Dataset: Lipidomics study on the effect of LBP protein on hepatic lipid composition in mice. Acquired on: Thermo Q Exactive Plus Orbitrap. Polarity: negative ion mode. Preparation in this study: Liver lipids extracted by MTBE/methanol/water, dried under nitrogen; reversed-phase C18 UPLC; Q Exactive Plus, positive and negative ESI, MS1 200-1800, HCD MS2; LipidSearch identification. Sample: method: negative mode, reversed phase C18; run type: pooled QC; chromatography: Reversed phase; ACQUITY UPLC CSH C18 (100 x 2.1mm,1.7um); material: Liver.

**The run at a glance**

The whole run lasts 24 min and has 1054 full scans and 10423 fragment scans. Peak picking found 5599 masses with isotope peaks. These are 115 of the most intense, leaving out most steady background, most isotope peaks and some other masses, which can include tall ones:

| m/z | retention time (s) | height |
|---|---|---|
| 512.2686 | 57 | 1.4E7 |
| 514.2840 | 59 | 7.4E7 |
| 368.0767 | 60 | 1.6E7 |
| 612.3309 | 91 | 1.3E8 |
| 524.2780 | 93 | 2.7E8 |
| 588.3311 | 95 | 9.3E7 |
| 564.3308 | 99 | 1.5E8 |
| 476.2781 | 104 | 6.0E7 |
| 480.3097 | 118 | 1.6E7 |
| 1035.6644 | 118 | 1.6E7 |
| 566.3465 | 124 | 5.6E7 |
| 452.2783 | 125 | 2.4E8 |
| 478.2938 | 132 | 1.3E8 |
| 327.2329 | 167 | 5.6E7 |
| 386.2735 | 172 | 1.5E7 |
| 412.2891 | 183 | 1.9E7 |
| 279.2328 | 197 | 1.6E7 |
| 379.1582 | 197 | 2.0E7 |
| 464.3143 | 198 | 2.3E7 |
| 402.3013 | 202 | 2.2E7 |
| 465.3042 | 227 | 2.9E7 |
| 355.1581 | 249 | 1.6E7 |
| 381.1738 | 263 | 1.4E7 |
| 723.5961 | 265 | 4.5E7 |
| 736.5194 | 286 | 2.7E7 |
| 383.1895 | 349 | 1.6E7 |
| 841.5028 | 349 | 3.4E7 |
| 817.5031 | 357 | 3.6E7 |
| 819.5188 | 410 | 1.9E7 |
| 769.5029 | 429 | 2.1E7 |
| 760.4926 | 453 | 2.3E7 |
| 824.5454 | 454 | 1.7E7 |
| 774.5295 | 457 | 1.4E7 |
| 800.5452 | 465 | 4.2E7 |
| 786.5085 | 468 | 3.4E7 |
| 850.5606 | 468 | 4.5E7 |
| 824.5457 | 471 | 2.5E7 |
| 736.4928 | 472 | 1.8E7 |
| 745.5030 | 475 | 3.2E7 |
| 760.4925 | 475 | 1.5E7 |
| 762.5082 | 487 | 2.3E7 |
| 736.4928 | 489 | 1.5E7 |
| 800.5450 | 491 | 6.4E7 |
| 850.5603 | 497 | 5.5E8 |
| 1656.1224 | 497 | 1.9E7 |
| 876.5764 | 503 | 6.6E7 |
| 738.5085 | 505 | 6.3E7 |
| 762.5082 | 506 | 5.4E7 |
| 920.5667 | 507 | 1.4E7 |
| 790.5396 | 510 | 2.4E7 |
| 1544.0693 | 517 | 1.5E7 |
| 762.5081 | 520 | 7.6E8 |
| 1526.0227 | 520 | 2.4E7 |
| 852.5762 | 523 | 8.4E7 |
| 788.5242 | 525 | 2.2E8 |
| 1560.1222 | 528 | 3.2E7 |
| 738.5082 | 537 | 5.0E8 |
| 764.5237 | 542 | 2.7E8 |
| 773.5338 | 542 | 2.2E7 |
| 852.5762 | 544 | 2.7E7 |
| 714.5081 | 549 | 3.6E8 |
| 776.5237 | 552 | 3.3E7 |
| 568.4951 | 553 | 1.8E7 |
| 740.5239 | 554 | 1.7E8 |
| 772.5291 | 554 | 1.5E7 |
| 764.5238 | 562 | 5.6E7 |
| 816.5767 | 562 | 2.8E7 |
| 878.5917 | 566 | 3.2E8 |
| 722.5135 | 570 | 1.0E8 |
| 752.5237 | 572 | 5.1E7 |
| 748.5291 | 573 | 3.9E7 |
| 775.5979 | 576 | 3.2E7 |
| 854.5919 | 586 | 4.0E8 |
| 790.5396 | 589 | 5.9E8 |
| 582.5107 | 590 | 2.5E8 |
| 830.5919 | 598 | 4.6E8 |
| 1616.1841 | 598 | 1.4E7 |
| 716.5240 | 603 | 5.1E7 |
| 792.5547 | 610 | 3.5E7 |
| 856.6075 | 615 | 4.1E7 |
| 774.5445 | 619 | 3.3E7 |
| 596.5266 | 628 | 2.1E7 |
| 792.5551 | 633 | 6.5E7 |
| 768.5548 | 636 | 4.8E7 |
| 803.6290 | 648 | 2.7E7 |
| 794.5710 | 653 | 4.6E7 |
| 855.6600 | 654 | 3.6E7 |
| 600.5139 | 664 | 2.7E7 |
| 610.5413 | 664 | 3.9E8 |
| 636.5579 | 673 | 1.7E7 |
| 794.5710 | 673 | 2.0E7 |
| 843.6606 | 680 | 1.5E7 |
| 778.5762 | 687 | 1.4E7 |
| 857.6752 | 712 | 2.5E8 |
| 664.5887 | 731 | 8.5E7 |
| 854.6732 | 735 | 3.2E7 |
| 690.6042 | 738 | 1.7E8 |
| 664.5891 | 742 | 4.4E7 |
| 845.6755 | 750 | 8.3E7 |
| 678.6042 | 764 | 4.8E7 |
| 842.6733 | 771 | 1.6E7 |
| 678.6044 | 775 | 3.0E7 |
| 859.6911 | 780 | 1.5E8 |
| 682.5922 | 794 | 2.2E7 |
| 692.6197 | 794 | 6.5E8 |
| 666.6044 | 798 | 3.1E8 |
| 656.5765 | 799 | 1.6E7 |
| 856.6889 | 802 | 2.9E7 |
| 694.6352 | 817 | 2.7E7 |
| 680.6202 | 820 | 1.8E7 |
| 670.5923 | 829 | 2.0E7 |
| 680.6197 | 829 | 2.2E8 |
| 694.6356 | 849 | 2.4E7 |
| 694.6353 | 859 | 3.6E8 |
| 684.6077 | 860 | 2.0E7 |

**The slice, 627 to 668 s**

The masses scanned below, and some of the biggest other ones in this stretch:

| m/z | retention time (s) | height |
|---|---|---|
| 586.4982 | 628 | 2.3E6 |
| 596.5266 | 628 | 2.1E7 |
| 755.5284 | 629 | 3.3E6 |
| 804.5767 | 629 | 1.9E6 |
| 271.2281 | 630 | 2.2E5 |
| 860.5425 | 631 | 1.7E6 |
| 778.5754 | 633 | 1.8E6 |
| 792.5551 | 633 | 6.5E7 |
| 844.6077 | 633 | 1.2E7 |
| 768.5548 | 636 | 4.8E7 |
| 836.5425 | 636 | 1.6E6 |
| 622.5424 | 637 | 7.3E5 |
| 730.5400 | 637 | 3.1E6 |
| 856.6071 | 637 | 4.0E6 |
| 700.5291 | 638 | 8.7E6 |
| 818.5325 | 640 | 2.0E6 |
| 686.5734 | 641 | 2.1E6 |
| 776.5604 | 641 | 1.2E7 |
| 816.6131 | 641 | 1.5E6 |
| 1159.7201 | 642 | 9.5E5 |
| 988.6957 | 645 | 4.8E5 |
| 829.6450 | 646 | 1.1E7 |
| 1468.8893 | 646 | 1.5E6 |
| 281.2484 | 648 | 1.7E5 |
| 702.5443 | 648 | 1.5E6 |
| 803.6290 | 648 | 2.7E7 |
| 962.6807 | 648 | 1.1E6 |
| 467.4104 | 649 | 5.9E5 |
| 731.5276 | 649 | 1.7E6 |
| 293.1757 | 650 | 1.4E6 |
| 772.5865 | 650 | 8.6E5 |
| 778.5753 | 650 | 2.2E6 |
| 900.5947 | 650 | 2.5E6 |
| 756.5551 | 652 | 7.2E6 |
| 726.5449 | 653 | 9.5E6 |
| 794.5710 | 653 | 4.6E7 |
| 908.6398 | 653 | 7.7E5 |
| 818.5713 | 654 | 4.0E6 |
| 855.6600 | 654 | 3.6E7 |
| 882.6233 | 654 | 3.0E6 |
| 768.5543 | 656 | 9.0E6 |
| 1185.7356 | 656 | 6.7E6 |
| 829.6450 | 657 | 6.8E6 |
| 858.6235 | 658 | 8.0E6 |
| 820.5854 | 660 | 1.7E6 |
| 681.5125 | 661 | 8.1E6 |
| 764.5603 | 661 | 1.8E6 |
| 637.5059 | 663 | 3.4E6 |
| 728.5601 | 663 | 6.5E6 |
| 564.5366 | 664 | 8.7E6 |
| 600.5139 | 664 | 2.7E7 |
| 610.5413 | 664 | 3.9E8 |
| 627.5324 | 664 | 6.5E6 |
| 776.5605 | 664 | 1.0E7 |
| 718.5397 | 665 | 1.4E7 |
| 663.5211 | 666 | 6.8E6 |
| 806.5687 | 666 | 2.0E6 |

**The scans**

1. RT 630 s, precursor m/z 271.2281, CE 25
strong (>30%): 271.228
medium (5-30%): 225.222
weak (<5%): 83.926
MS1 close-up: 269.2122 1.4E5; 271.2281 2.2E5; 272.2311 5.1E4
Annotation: The ion is C16H31O3-. Likely class: Fatty Acyls. This scan alone may not settle the call.
Peak assignments:
m/z 271.228 C16H31O3- precursor
m/z 225.222 C15H29O- loss of CH2O2

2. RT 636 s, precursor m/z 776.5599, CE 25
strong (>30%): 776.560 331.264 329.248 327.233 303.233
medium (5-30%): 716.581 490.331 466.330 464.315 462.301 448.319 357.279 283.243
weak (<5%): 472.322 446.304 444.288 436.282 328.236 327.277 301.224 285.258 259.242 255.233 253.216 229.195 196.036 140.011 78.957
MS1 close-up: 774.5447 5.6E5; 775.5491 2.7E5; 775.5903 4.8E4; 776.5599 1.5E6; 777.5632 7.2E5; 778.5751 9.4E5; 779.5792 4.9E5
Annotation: Ion C45H79NO7P-, likely [M-H]- of C45H80NO7P; structure open. Likely class: Glycerophospholipids.
Peak assignments:
m/z 776.560 C45H79NO7P- precursor
m/z 490.331 C25H49NO6P-
m/z 466.330 C23H49NO6P-
m/z 464.315 C23H47NO6P-
m/z 448.319 C23H47NO5P-
m/z 444.288 C23H43NO5P-
m/z 357.279 C24H37O2-
m/z 331.264 C22H35O2-
m/z 329.248 C22H33O2-
m/z 327.233 C22H31O2-
m/z 303.233 C20H31O2-
m/z 283.243 C21H31-
m/z 259.242 C19H31-
m/z 255.233 C16H31O2-
m/z 229.195 C17H25-

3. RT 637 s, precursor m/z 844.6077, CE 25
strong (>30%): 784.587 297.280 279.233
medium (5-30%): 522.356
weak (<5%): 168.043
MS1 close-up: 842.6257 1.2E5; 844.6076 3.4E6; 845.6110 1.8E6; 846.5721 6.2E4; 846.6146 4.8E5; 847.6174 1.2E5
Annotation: The fragments point to phosphatidylcholine: PC 18:2_19:0, C45H86NO8P, [M+HCOO]-. Double-bond positions are not determined.
Peak assignments:
m/z 784.587 C44H83NO8P- loss of C2H4O2
m/z 522.356 C26H53NO7P-
m/z 297.280 C19H37O2-
m/z 279.233 C18H31O2-

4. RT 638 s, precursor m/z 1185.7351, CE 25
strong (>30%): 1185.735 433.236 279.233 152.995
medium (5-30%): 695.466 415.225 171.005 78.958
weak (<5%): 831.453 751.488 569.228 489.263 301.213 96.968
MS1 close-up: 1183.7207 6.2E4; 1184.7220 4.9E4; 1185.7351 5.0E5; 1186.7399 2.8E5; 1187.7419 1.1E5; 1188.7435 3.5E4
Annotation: Ion C63H111O16P2-, likely [M-H]- of C63H112O16P2; structure open. Likely class: Glycerophospholipids.
Peak assignments:
m/z 1185.735 C63H111O16P2- precursor
m/z 695.466 C39H68O8P-
m/z 433.236 C21H38O7P-
m/z 415.225 C21H36O6P-
m/z 279.233 C18H31O2-
m/z 171.005 C3H8O6P-
m/z 152.995 C3H6O5P-
Chance of each structure for C63H112O16P2 [M-H]-:
CCCCCC=CCC=CCCCCCCCC(=O)OCC(O)COP(=O)(O)OCC(O)COP(=O)(O)OCC(COC(=O)CCCCCCCC=CCC=CCCCCC)OC(=O)CCCCCCCC=CCC=CCCCCC (43%)
1,2,2'-trilinoleoyl-,1'-monolysocardiolipin, CCCCCC=CCC=CCCCCCCCC(=O)OCC(COP(=O)(O)OCC(O)COP(=O)(O)OCC(CO)OC(=O)CCCCCCCC=CCC=CCCCCC)OC(=O)CCCCCCCC=CCC=CCCCCC (15%)
none of these (42%)

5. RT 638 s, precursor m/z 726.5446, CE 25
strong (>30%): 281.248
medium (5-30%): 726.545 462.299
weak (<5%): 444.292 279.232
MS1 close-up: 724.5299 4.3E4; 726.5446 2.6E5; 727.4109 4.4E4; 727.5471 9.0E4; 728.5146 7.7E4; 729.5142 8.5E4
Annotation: [M-H]- of PE O-36:3, C41H78NO7P.
Peak assignments:
m/z 726.545 C41H77NO7P- precursor
m/z 462.299 C23H45NO6P-
m/z 281.248 C18H33O2-
m/z 279.232 C18H31O2-

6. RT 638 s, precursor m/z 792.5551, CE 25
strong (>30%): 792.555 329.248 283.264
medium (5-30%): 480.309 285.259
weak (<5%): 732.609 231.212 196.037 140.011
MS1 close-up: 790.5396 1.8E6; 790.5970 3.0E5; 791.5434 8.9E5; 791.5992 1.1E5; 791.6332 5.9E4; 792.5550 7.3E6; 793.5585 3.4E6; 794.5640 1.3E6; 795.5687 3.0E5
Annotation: [M-H]- of PE 18:0_22:5, C45H80NO8P (rule-based lipid annotation).
Peak assignments:
m/z 792.555 C45H79NO8P- precursor
m/z 480.309 C23H47NO7P-
m/z 329.248 C22H33O2-
m/z 285.259 C21H33-
m/z 283.264 C18H35O2-
m/z 140.011 C2H7NO4P-

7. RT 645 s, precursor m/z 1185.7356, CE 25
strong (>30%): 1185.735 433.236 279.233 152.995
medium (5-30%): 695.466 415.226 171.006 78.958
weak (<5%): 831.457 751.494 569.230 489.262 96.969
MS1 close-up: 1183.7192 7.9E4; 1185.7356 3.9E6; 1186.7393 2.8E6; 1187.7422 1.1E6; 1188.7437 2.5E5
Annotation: Ion C63H111O16P2-, likely [M-H]- of C63H112O16P2; structure open. Likely class: Glycerophospholipids.
Peak assignments:
m/z 1185.735 C63H111O16P2- precursor
m/z 695.466 C39H68O8P-
m/z 433.236 C21H38O7P-
m/z 415.226 C21H36O6P-
m/z 279.233 C18H31O2-
m/z 171.006 C3H8O6P-
m/z 152.995 C3H6O5P-
Chance of each structure for C63H112O16P2 [M-H]-:
CCCCCC=CCC=CCCCCCCCC(=O)OCC(O)COP(=O)(O)OCC(O)COP(=O)(O)OCC(COC(=O)CCCCCCCC=CCC=CCCCCC)OC(=O)CCCCCCCC=CCC=CCCCCC (43%)
1,2,2'-trilinoleoyl-,1'-monolysocardiolipin, CCCCCC=CCC=CCCCCCCCC(=O)OCC(COP(=O)(O)OCC(O)COP(=O)(O)OCC(CO)OC(=O)CCCCCCCC=CCC=CCCCCC)OC(=O)CCCCCCCC=CCC=CCCCCC (15%)
none of these (42%)

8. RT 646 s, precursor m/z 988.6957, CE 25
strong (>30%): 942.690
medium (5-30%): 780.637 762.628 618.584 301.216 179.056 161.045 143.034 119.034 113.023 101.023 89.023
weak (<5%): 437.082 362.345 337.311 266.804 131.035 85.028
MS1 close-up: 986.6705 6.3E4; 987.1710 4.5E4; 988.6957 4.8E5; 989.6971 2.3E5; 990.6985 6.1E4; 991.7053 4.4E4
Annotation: The ion is C53H98NO15-.
Peak assignments:
m/z 942.690 C52H96NO13- loss of CH2O2
m/z 780.637 C46H86NO8-
m/z 618.584 C40H76NO3-
m/z 301.216 C20H29O2-
m/z 179.056 C6H11O6-
m/z 161.045 C6H9O5-
m/z 143.034 C6H7O4-
m/z 113.023 C5H5O3-

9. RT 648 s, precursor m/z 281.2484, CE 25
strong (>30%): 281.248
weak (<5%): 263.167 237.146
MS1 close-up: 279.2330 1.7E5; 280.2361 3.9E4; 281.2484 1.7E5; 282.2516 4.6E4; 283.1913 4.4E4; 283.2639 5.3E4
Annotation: Best ion formula, uncertain: C18H33O2-. This scan alone may not settle the call.

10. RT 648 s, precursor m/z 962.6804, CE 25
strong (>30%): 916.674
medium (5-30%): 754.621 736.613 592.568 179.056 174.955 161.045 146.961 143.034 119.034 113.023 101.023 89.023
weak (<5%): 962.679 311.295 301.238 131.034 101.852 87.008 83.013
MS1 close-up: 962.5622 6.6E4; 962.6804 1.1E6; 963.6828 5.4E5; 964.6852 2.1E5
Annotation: The ion is C51H96NO15-. Likely class: Sphingolipids.
Peak assignments:
m/z 962.679 C51H96NO15- precursor
m/z 916.674 C50H94NO13- loss of CH2O2
m/z 754.621 C44H84NO8-
m/z 592.568 C38H74NO3-
m/z 179.056 C6H11O6-
m/z 161.045 C6H9O5-
m/z 143.034 C6H7O4-
m/z 113.023 C5H5O3-

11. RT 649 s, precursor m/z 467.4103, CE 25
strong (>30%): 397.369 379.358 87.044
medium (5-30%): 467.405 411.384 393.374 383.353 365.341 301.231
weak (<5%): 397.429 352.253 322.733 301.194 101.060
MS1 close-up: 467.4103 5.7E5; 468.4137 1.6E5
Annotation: The ion is C29H55O4-. Likely class: Fatty Acyls.
Peak assignments:
m/z 467.405 C29H55O4- precursor
m/z 411.384 C26H51O3- loss of C3H4O
m/z 397.369 C25H49O3- loss of C4H6O
m/z 393.374 C26H49O2- loss of C3H6O2
m/z 383.353 C24H47O3- loss of C5H8O
m/z 379.358 C25H47O2- loss of C4H8O2
m/z 365.341 C24H45O2- loss of C5H10O2

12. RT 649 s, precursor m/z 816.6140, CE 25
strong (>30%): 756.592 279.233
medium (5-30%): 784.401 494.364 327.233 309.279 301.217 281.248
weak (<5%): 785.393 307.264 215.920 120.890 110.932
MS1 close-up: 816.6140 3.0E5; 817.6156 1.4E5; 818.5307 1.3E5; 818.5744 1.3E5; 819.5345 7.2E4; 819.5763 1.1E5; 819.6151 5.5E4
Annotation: Ion C45H87NO9P-, likely [M+HCOO]- of C44H86NO7P; structure open. Likely class: Glycerophospholipids. This scan alone may not settle the call.
Peak assignments:
m/z 756.592 C43H83NO7P- loss of C2H4O2
m/z 327.233 C22H31O2-
m/z 309.279 C20H37O2-
m/z 301.217 C20H29O2-
m/z 281.248 C18H33O2-
m/z 279.233 C18H31O2-

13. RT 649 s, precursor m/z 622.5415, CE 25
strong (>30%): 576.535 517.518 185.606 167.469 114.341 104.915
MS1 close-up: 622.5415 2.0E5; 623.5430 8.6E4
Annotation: The ion is C38H72NO5-. Some main peaks are unassigned, so the spectrum may be mixed.

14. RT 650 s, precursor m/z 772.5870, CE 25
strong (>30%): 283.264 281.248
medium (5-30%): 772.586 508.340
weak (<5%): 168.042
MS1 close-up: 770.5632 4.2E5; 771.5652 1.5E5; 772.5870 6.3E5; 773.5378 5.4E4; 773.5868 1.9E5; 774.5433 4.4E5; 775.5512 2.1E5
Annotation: Ion C43H83NO8P-, likely [M-H]- of C43H84NO8P; structure open. Likely class: Glycerophospholipids.
Peak assignments:
m/z 772.586 C43H83NO8P- precursor
m/z 508.340 C25H51NO7P-
m/z 283.264 C18H35O2-
m/z 281.248 C18H33O2-
Chance of each structure for C43H84NO8P [M-H]-:
PE-NMe2(18:1(11Z)/18:0), CCCCCCC=CCCCCCCCCCC(=O)OCC(COP(=O)(O)OCCN(C)C)OC(=O)CCCCCCCCCCCCCCCCC (7%)
CCCCCCCCC=CCCCCCCCC(=O)OC(COC(=O)CCCCCCCCCCCCCCCCC)COP(=O)([O-])OC[N+](C)(C)C (4%)
none of these (89%)

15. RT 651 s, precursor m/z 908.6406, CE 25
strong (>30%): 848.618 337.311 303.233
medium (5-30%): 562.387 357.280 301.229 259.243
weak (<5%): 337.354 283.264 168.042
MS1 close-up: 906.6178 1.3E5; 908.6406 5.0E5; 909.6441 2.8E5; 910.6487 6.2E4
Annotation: Fragments are those of a phosphatidylcholine. Mass fits PC 20:4_22:1, C50H90NO8P, as [M+HCOO]-.
Peak assignments:
m/z 848.618 C49H87NO8P- loss of C2H4O2
m/z 562.387 C29H57NO7P-
m/z 357.280 C24H37O2-
m/z 337.311 C22H41O2-
m/z 303.233 C20H31O2-
m/z 283.264 C18H35O2-
m/z 259.243 C19H31-

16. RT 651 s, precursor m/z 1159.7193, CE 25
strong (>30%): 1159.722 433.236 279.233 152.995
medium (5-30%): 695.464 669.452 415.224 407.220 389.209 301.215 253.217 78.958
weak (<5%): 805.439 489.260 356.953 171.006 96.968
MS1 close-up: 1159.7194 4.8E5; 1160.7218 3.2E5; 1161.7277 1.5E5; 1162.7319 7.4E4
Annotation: Ion C61H109O16P2-, likely [M-H]- of C61H110O16P2; structure open. Likely class: Glycerophospholipids.
Peak assignments:
m/z 1159.722 C61H109O16P2- precursor
m/z 433.236 C21H38O7P-
m/z 415.224 C21H36O6P-
m/z 407.220 C19H36O7P-
m/z 389.209 C19H34O6P-
m/z 279.233 C18H31O2-
m/z 253.217 C16H29O2-
m/z 171.006 C3H8O6P-
m/z 152.995 C3H6O5P-
Chance of each structure for C61H110O16P2 [M-H]-:
CCCCCC=CCC=CCCCCCCCC(=O)OCC(COP(=O)(O)OCC(O)COP(=O)(O)OCC(O)COC(=O)CCCCCCCC=CCCCCCC)OC(=O)CCCCCCCC=CCC=CCCCCC (9%)
CCCCCC=CCC=CCCCCCCCC(=O)OCC(O)COP(=O)(O)OCC(O)COP(=O)(O)OCC(COC(=O)CCCCCCCC=CCCCCCC)OC(=O)CCCCCCCC=CCC=CCCCCC (6%)
CCCCCC=CCC=CCCCCCCCC(=O)OCC(O)COP(=O)(O)OCC(O)COP(=O)(O)OCC(COC(=O)CCCCCCCC=CCC=CCCCCC)OC(=O)CCCCCCCC=CCCCCCC (4%)
none of these (81%)

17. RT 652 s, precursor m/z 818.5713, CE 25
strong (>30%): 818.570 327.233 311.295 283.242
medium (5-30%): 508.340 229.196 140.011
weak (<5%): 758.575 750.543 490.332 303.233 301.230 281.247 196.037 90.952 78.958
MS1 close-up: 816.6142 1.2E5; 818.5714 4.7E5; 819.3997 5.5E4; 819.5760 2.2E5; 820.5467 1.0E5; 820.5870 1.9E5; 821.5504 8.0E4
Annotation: The fragments point to phosphatidylethanolamine: PE 20:0_22:6, C47H82NO8P, [M-H]-.
Peak assignments:
m/z 818.570 C47H81NO8P- precursor
m/z 508.340 C25H51NO7P-
m/z 327.233 C22H31O2-
m/z 311.295 C20H39O2-
m/z 303.233 C20H31O2-
m/z 283.242 C21H31-
m/z 229.196 C17H25-
m/z 196.037 C5H11NO5P-
m/z 140.011 C2H7NO4P-

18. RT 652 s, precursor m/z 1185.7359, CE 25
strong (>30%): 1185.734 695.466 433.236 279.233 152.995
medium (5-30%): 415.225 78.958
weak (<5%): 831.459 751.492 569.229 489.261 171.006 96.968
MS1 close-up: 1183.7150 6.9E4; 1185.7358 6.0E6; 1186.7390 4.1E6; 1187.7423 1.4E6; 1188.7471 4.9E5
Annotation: Ion C63H111O16P2-, likely [M-H]- of C63H112O16P2; structure open. Likely class: Glycerophospholipids.
Peak assignments:
m/z 1185.734 C63H111O16P2- precursor
m/z 695.466 C39H68O8P-
m/z 489.261 C24H42O8P-
m/z 433.236 C21H38O7P-
m/z 415.225 C21H36O6P-
m/z 279.233 C18H31O2-
m/z 152.995 C3H6O5P-
Chance of each structure for C63H112O16P2 [M-H]-:
CCCCCC=CCC=CCCCCCCCC(=O)OCC(O)COP(=O)(O)OCC(O)COP(=O)(O)OCC(COC(=O)CCCCCCCC=CCC=CCCCCC)OC(=O)CCCCCCCC=CCC=CCCCCC (43%)
1,2,2'-trilinoleoyl-,1'-monolysocardiolipin, CCCCCC=CCC=CCCCCCCCC(=O)OCC(COP(=O)(O)OCC(O)COP(=O)(O)OCC(CO)OC(=O)CCCCCCCC=CCC=CCCCCC)OC(=O)CCCCCCCC=CCC=CCCCCC (15%)
none of these (42%)

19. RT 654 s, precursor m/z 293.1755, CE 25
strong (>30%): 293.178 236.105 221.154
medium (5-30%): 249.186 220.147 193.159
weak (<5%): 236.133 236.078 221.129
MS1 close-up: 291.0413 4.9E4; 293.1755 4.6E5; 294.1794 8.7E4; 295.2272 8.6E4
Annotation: Ranked ion formulas (unconfirmed): C17H25O4-, score 0.85. If C17H25O4-: fragments: 249.186 C16H25O2-, 221.154 C14H21O2-, 193.159 C13H21O-.

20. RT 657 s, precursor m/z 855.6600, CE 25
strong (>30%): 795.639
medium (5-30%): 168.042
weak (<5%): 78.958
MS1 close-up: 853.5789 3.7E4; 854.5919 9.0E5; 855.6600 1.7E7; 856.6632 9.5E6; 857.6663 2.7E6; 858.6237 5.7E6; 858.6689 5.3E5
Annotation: Ion C48H92N2O8P-, likely [M+HCOO]- of C47H91N2O6P; structure open. Likely class: Sphingolipids.
Peak assignments:
m/z 795.639 C46H88N2O6P- loss of C2H4O2
m/z 168.042 C4H11NO4P-

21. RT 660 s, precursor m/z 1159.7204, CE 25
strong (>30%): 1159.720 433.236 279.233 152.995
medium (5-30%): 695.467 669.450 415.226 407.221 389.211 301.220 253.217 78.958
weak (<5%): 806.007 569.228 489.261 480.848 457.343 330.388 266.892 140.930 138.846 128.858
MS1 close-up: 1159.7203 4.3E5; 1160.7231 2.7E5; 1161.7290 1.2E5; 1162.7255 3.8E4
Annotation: Ion C61H109O16P2-, likely [M-H]- of C61H110O16P2; structure open.
Peak assignments:
m/z 1159.720 C61H109O16P2- precursor
m/z 695.467 C39H68O8P-
m/z 669.450 C37H66O8P-
m/z 489.261 C24H42O8P-
m/z 433.236 C21H38O7P-
m/z 415.226 C21H36O6P-
m/z 407.221 C19H36O7P-
m/z 389.211 C19H34O6P-
m/z 279.233 C18H31O2-
m/z 253.217 C16H29O2-
m/z 152.995 C3H6O5P-
Chance of each structure for C61H110O16P2 [M-H]-:
CCCCCC=CCC=CCCCCCCCC(=O)OCC(COP(=O)(O)OCC(O)COP(=O)(O)OCC(O)COC(=O)CCCCCCCC=CCCCCCC)OC(=O)CCCCCCCC=CCC=CCCCCC (9%)
CCCCCC=CCC=CCCCCCCCC(=O)OCC(O)COP(=O)(O)OCC(O)COP(=O)(O)OCC(COC(=O)CCCCCCCC=CCCCCCC)OC(=O)CCCCCCCC=CCC=CCCCCC (6%)
CCCCCC=CCC=CCCCCCCCC(=O)OCC(O)COP(=O)(O)OCC(O)COP(=O)(O)OCC(COC(=O)CCCCCCCC=CCC=CCCCCC)OC(=O)CCCCCCCC=CCCCCCC (4%)
none of these (81%)

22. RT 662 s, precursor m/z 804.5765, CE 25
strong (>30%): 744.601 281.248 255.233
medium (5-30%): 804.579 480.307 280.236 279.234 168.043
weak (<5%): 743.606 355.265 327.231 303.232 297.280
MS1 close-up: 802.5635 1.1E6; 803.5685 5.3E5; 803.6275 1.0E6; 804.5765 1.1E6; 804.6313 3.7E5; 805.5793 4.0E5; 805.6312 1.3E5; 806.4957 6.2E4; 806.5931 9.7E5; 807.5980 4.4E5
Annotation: [M+HCOO]- of PC 34:1, C42H82NO8P.
Peak assignments:
m/z 804.579 C43H83NO10P- precursor
m/z 327.231 C15H36O5P-
m/z 281.248 C18H33O2-
m/z 255.233 C16H31O2-
m/z 168.043 C4H11NO4P-

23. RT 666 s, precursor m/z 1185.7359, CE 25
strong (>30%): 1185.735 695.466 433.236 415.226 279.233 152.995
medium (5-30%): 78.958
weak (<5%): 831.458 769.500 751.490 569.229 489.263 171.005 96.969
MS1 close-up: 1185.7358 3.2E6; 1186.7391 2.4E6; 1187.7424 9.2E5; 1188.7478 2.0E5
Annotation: Ion C63H111O16P2-, likely [M-H]- of C63H112O16P2; structure open. Likely class: Glycerophospholipids.
Peak assignments:
m/z 1185.735 C63H111O16P2- precursor
m/z 695.466 C39H68O8P-
m/z 489.263 C24H42O8P-
m/z 433.236 C21H38O7P-
m/z 415.226 C21H36O6P-
m/z 279.233 C18H31O2-
m/z 171.005 C3H8O6P-
m/z 152.995 C3H6O5P-
Chance of each structure for C63H112O16P2 [M-H]-:
CCCCCC=CCC=CCCCCCCCC(=O)OCC(O)COP(=O)(O)OCC(O)COP(=O)(O)OCC(COC(=O)CCCCCCCC=CCC=CCCCCC)OC(=O)CCCCCCCC=CCC=CCCCCC (43%)
1,2,2'-trilinoleoyl-,1'-monolysocardiolipin, CCCCCC=CCC=CCCCCCCCC(=O)OCC(COP(=O)(O)OCC(O)COP(=O)(O)OCC(CO)OC(=O)CCCCCCCC=CCC=CCCCCC)OC(=O)CCCCCCCC=CCC=CCCCCC (15%)
none of these (42%)

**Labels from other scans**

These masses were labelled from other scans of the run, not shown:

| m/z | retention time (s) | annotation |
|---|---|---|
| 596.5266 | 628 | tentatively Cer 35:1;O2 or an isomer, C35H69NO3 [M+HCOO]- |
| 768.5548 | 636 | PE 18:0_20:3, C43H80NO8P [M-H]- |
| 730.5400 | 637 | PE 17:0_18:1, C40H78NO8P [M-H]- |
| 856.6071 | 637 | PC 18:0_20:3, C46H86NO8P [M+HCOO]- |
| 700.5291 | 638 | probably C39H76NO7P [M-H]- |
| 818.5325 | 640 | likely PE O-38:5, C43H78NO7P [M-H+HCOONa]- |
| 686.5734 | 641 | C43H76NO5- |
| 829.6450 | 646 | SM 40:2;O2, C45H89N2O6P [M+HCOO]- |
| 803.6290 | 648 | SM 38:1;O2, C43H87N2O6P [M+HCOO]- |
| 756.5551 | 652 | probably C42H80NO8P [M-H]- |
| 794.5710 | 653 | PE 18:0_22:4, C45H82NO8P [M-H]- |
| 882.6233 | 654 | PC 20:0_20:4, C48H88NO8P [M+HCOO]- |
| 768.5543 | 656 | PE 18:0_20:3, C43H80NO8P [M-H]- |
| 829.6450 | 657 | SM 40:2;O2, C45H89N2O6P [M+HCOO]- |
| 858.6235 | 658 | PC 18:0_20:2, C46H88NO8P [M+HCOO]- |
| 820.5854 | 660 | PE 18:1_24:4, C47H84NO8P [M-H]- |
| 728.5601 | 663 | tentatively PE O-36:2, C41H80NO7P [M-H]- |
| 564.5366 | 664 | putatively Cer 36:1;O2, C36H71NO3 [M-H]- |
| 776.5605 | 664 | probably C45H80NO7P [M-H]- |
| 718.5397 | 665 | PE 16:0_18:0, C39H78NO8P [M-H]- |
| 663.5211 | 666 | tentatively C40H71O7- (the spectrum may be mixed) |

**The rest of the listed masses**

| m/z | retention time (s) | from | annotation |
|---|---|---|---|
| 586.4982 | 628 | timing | probably [M+Cl]- of the molecule that gives 596.5266 (tentatively Cer 35:1;O2 or an isomer) |
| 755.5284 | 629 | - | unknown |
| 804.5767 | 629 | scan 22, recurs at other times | PC 34:1, C42H82NO8P [M+HCOO]- (perhaps background, or a peak's tail) |
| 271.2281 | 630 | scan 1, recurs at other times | probably C16H31O3- (perhaps background, or a peak's tail) |
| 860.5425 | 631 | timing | probably [M-H+HCOONa]- of the molecule that gives 792.5551 (PE 18:0_22:5) |
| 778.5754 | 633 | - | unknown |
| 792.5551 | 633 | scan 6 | PE 18:0_22:5, C45H80NO8P [M-H]- |
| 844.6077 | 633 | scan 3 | PC 18:2_19:0, C45H86NO8P [M+HCOO]- |
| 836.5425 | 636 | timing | probably [M-H+HCOONa]- of the molecule that gives 768.5548 (PE 18:0_20:3) |
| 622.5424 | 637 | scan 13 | probably C38H72NO5- (the spectrum may be mixed) |
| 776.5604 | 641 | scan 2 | probably C45H80NO7P [M-H]- |
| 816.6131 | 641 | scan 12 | probably C44H86NO7P [M+HCOO]- |
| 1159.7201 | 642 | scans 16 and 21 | probably C61H110O16P2 [M-H]- |
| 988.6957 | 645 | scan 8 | C53H98NO15- |
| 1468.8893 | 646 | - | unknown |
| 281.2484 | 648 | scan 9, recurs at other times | tentatively C18H33O2- (perhaps background, or a peak's tail) |
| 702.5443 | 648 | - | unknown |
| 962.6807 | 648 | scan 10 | C51H96NO15- |
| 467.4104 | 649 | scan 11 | C29H55O4- |
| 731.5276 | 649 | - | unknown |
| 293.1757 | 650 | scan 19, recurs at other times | unknown (perhaps background, or a peak's tail) |
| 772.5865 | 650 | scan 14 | probably C43H84NO8P [M-H]- |
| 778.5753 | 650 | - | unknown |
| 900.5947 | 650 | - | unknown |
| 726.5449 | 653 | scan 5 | PE O-36:3, C41H78NO7P [M-H]- |
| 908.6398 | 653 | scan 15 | PC 20:4_22:1, C50H90NO8P [M+HCOO]- |
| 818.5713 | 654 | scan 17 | PE 20:0_22:6, C47H82NO8P [M-H]- |
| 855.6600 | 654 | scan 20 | probably C47H91N2O6P [M+HCOO]- |
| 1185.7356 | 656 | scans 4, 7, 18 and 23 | probably C63H112O16P2 [M-H]- |
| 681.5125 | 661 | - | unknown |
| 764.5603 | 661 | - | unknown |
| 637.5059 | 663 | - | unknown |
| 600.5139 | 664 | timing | probably [M+Cl]- of the molecule that gives 564.5366 (putatively Cer 36:1;O2) |
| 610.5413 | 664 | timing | probably [M+HCOO]- of the molecule that gives 564.5366 (putatively Cer 36:1;O2) |
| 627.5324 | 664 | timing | probably [M+NO3]- of the molecule that gives 564.5366 (putatively Cer 36:1;O2) |
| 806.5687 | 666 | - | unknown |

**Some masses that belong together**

- At 628 s, 2 masses probably come from one molecule, tentatively Cer 35:1;O2 or an isomer (C35H69NO3): 596.5266 [M+HCOO]- and 586.4982 [M+Cl]-.
- At 633 s, 2 masses probably come from one molecule, PE 18:0_22:5 (C45H80NO8P): 792.5551 [M-H]- and 860.5425 [M-H+HCOONa]-.
- At 636 s, 2 masses probably come from one molecule, PE 18:0_20:3 (C43H80NO8P): 768.5548 [M-H]- and 836.5425 [M-H+HCOONa]-.
- At 664 s, 4 masses probably come from one molecule, putatively Cer 36:1;O2 (C36H71NO3): 564.5366 [M-H]-, 610.5413 [M+HCOO]-, 600.5139 [M+Cl]- and 627.5324 [M+NO3]-.